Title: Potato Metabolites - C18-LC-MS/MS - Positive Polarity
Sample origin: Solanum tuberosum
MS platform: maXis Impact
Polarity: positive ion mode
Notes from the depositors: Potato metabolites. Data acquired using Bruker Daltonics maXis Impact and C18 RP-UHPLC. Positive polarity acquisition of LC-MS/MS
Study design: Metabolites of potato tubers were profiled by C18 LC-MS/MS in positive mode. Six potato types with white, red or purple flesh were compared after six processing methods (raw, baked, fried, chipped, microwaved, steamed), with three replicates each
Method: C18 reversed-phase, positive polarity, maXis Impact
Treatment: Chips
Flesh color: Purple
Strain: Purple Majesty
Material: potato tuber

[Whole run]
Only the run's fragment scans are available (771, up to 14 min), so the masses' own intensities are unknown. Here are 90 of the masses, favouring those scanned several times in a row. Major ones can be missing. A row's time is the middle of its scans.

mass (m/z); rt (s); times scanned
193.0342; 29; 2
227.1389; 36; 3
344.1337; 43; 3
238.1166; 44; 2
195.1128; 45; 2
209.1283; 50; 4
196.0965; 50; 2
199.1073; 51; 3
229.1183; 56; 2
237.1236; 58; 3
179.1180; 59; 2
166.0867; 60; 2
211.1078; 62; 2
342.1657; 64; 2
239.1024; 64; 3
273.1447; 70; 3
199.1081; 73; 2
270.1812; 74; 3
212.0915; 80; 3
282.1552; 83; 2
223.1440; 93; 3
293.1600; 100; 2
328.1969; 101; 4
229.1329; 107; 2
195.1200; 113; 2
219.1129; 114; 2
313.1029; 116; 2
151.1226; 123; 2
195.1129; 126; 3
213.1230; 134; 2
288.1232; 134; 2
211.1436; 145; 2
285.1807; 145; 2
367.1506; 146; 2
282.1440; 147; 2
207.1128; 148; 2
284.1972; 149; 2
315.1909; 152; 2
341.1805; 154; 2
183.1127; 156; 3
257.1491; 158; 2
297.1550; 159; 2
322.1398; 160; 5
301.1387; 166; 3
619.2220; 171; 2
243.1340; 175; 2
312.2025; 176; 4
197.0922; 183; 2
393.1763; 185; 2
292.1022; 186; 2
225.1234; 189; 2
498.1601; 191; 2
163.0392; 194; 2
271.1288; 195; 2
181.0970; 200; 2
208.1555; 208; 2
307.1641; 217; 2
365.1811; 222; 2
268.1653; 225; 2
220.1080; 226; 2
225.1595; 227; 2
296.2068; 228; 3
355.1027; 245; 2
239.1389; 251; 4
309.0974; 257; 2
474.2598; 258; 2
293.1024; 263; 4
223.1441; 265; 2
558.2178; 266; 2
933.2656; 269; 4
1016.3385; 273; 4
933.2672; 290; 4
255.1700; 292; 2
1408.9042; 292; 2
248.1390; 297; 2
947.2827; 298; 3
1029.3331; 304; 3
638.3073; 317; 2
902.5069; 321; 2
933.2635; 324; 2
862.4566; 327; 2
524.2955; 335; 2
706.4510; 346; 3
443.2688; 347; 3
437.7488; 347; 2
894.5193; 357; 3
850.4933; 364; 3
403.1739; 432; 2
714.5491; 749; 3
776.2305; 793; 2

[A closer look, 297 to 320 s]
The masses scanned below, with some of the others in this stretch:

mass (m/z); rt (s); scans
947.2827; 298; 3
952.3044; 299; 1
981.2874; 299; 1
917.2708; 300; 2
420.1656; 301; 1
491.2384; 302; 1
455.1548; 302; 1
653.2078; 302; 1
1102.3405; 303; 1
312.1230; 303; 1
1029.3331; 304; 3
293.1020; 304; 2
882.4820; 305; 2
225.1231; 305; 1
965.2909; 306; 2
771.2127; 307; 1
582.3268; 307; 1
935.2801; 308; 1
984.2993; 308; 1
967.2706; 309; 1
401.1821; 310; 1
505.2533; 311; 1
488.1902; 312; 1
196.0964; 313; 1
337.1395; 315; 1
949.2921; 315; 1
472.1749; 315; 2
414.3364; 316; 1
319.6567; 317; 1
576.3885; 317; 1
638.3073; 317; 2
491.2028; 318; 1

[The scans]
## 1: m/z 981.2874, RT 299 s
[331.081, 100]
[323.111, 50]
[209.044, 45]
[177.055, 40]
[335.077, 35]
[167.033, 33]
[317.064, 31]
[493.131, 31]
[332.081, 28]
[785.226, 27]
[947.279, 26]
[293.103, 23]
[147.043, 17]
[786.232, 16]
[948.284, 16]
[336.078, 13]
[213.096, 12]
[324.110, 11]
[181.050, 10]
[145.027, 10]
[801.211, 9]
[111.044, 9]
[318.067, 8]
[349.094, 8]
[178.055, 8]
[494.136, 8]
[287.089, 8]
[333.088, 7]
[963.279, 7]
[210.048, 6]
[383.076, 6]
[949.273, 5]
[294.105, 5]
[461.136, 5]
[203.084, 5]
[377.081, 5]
Assigned product ions: 331.081 C17H15O7+, 323.111 C16H19O7+, 209.044 C10H9O5+. Ion formula probably C44H53O25+.

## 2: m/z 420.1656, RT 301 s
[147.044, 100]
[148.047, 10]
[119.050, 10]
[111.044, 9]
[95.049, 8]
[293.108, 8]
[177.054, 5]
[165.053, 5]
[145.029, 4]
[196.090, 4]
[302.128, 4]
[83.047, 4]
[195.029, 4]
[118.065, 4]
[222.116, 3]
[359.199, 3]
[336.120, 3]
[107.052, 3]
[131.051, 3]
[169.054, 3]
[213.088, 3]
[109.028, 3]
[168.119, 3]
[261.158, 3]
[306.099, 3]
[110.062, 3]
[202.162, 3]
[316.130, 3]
Peaks explained: 147.044 C9H7O2+, 111.044 C6H7O2+, 95.049 C6H7O+. Ion formula probably C21H26NO8+.

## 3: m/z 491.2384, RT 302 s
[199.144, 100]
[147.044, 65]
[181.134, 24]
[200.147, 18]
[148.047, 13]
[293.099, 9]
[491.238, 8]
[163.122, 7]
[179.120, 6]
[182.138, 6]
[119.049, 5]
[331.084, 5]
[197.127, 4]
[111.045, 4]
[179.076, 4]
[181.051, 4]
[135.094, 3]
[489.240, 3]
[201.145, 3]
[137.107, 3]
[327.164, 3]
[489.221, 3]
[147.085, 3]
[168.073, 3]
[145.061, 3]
Fragment formulas: 293.099 C10H17N2O8+, 199.144 C10H19N2O2+, 181.134 C10H17N2O+, 147.044 C9H7O2+. Ion formula probably C25H35N2O8+.

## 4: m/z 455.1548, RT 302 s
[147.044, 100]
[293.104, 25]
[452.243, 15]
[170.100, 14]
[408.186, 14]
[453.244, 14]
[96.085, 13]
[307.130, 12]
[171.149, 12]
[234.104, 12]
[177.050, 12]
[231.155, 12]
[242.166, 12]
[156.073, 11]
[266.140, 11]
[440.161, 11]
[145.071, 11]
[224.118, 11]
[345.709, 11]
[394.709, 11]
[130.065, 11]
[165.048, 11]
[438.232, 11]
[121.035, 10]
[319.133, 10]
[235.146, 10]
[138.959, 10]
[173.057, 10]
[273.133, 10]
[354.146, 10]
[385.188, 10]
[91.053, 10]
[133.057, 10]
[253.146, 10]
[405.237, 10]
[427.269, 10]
Fragments: 273.133 C13H21O6+, 235.146 C18H19+, 147.044 C9H7O2+, 91.053 C7H7+. Ion formula probably C21H27O11+. Much of the strong signal is not assigned to this ion.

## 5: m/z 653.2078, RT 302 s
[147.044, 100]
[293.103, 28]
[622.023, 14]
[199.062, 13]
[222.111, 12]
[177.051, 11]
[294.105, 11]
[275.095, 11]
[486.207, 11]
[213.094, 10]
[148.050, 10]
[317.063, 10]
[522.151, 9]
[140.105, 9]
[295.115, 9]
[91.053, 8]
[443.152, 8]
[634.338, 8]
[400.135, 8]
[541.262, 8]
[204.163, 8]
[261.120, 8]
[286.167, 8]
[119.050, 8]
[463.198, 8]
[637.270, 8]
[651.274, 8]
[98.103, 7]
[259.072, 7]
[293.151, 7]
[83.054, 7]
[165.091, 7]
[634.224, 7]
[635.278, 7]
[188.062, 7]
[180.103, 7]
Fragment formulas: 293.103 C15H17O6+, 147.044 C9H7O2+. The ion is C30H37O16+.

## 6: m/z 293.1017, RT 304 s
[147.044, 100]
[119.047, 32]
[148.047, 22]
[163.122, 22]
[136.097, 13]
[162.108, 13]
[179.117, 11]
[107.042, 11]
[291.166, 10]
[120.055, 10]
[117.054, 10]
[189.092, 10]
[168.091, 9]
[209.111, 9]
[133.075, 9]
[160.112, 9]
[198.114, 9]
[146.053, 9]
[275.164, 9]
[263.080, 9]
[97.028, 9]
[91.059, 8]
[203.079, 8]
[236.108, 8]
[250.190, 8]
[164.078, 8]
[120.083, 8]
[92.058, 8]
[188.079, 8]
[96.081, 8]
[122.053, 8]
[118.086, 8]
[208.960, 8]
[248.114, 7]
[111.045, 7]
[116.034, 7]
Ion formula probably C15H17O6+. A better scan would help confirm this. Much of the strong signal is not assigned to this ion.

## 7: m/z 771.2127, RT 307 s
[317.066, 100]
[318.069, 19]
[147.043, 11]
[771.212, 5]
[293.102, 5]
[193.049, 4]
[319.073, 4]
The ion is C37H39O18+.

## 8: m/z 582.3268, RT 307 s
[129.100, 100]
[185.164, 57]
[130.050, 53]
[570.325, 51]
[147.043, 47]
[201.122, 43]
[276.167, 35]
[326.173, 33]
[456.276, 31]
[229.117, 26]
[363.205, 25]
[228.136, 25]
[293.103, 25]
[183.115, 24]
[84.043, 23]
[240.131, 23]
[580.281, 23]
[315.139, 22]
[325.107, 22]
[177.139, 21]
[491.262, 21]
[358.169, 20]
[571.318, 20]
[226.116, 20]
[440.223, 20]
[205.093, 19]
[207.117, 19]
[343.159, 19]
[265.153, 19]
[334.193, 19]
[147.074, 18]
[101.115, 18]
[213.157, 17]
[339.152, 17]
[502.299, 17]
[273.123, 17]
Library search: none. No formula scored well. Losses from the precursor: C3H9NO2 to 491.262. Fragments with one fitting formula: 130.050 C5H8NO3+.

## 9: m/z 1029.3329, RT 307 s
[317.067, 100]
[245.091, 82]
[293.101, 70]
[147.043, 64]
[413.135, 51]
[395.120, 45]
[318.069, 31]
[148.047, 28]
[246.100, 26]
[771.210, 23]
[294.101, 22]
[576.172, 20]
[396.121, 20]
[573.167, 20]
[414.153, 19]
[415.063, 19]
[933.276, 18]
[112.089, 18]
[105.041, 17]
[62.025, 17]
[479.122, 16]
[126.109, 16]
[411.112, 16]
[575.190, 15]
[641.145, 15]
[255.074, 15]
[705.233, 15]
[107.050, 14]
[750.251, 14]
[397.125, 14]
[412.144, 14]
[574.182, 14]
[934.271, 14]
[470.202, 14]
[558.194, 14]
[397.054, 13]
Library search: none. No formula scored well. Losses from the precursor: C12H20O10 to 705.233. Fragments with one fitting formula: 107.050 C7H7O+.

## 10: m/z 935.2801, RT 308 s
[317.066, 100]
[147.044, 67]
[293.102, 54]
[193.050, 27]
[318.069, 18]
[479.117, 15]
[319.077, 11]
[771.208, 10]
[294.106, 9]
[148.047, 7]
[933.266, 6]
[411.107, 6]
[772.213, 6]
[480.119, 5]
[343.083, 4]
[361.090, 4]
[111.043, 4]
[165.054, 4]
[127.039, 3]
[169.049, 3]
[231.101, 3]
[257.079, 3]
Assigned product ions: 317.066 C16H13O7+, 293.102 C15H17O6+, 147.044 C9H7O2+. Ion formula probably C43H51O23+.

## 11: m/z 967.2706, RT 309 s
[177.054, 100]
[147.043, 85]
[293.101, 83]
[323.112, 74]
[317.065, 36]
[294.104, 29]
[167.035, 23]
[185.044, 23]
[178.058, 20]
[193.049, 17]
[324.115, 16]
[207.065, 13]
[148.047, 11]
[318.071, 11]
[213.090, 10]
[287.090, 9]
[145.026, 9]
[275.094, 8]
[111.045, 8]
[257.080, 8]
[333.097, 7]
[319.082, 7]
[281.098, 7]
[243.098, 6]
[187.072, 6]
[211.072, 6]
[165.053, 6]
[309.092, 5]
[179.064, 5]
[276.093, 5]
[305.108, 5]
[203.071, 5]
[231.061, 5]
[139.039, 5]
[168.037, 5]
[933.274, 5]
Ion formula probably C43H51O25+. This spectrum alone may not be enough to confirm it.

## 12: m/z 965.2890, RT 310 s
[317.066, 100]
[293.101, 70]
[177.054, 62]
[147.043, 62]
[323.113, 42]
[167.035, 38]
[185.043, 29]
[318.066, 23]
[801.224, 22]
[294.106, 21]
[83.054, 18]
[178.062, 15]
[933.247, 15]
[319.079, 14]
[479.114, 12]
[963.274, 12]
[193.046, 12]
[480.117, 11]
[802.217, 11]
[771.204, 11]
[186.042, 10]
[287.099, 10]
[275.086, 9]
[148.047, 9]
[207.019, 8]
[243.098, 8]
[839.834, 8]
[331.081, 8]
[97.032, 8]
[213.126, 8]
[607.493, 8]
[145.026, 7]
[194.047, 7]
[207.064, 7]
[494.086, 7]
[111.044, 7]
Assigned ions: 323.113 C16H19O7+, 317.066 C16H13O7+, 293.101 C15H17O6+, 177.054 C10H9O3+, 167.035 C8H7O4+, 147.043 C9H7O2+. Ion formula probably C44H53O24+.

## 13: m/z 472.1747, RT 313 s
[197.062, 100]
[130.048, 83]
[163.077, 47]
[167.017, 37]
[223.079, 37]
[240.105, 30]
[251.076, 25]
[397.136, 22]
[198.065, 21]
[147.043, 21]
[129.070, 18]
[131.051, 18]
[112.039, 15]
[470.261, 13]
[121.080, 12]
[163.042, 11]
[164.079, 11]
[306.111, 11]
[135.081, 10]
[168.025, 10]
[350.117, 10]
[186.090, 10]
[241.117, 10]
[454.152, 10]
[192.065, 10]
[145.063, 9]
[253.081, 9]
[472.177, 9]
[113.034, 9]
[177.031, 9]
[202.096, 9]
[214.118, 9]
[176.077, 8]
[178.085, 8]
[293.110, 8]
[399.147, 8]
Assigned ions: 223.079 C12H15O2S+, 197.062 C10H13O2S+, 167.017 C8H7O2S+. C20H30N3O8S+; most likely C20H29N3O8S as [M+H]+. No structure assigned.
Candidates for C20H29N3O8S [M+H]+, with the chance of each: CC(C)(C)c1cc(O)c(SCC(NC(=O)CCC(N)C(=O)O)C(=O)NCC(=O)O)cc1O: 11%; not listed: 89%

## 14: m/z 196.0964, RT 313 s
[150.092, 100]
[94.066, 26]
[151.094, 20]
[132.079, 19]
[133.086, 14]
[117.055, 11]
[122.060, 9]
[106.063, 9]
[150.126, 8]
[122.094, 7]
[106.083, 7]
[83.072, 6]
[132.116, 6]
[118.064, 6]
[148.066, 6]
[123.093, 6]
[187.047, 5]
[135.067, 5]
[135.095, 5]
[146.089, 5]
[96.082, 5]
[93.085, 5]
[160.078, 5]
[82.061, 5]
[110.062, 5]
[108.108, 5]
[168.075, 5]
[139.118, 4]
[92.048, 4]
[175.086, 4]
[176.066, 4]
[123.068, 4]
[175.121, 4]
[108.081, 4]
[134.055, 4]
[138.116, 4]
Assigned product ions: 150.092 C9H12NO+, 117.055 C5H9O3+, 94.066 C6H8N+. C10H14NO3+; most likely C10H13NO3 as [M+H]+. No structure assigned.

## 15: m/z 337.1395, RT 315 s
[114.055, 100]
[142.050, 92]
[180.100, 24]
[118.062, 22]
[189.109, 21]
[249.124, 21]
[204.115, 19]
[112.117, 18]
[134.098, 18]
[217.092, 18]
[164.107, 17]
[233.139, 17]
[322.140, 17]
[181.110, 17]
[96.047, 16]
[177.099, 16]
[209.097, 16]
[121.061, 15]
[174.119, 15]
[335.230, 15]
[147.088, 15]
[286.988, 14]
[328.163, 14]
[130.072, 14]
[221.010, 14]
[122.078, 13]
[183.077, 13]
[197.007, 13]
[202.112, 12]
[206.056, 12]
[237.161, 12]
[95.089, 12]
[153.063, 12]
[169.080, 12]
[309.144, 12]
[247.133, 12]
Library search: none. Ranked ion formulas (unconfirmed): C16H21N2O6+, score 0.20. Losses from the precursor: CO to 309.144. Fragments with one fitting formula: 142.050 C6H8NO3+, 114.055 C5H8NO2+.

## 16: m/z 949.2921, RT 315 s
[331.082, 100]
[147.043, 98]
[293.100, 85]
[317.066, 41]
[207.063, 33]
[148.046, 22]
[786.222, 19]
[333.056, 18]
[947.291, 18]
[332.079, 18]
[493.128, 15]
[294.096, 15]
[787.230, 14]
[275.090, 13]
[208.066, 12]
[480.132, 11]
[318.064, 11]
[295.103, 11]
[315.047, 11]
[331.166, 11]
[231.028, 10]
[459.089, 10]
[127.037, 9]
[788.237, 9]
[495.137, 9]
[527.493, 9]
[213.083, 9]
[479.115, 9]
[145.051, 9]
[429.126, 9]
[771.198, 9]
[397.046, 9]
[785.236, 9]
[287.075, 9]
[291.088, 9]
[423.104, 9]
Ion formula probably C44H51O23+. The selected precursor is its M+2 isotope peak.

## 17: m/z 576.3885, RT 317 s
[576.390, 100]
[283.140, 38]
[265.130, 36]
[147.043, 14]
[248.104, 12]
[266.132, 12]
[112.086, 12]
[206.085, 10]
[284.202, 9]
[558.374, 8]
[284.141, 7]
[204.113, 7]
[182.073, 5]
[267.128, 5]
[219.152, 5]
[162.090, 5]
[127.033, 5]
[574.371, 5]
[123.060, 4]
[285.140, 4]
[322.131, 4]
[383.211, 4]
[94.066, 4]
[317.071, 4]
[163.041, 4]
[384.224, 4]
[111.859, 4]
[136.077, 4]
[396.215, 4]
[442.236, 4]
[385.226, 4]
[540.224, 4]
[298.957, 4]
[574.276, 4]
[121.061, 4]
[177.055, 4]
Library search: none. No formula scored well. Fragments with one fitting formula: 136.077 C8H10NO+, 94.066 C6H8N+.

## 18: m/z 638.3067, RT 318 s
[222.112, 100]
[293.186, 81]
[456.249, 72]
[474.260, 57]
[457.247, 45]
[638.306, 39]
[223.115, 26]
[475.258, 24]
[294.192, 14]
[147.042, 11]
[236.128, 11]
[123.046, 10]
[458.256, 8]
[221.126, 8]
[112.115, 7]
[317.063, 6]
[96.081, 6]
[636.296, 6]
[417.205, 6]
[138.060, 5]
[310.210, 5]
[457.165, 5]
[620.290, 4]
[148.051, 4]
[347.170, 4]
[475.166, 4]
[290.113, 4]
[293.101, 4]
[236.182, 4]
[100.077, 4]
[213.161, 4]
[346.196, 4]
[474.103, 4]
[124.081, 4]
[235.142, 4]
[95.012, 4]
Fragment formulas: 457.247 C29H33N2O3+, 456.249 C25H34N3O5+, 293.186 C16H25N2O3+, 222.112 C12H16NO3+. Tentatively O=C(CCc1ccc(O)c(O)c1)NCCCCN(CCCNC(=O)CCc1ccc(O)c(O)c1)C(=O)CCc1ccc(O)c(O)c1 (C34H43N3O9, [M+H]+).
Candidates for C34H43N3O9 [M+H]+, with the chance of each: O=C(CCc1ccc(O)c(O)c1)NCCCCN(CCCNC(=O)CCc1ccc(O)c(O)c1)C(=O)CCc1ccc(O)c(O)c1: 57%; not listed: 43%

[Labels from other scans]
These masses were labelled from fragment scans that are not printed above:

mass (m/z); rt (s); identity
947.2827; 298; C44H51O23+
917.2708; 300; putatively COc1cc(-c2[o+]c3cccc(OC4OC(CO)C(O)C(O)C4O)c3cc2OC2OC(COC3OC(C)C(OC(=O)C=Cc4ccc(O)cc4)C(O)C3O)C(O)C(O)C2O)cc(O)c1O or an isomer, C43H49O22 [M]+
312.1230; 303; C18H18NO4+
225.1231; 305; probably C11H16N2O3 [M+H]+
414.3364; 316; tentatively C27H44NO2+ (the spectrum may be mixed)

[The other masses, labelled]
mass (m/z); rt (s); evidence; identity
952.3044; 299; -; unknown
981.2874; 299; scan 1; tentatively C44H53O25+
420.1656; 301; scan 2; tentatively C21H26NO8+
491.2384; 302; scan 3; tentatively C25H35N2O8+
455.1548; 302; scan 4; tentatively C21H27O11+ (the spectrum may be mixed)
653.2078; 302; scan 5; C30H37O16+
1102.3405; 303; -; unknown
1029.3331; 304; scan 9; unknown
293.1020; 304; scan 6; tentatively C15H17O6+ (the spectrum may be mixed)
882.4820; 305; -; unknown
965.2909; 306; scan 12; tentatively C44H53O24+
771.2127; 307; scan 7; C37H39O18+
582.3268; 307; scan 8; unknown
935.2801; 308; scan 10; tentatively C43H51O23+
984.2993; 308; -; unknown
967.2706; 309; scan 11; tentatively C43H51O25+
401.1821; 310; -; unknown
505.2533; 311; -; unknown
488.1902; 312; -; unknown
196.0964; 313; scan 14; probably C10H13NO3 [M+H]+
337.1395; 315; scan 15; unknown
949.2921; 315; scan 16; perhaps an isotope peak of C44H51O23+
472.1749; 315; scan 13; probably C20H29N3O8S [M+H]+
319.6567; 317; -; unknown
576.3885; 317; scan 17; unknown
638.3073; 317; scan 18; tentatively O=C(CCc1ccc(O)c(O)c1)NCCCCN(CCCNC(=O)CCc1ccc(O)c(O)c1)C(=O)CCc1ccc(O)c(O)c1, C34H43N3O9 [M+H]+
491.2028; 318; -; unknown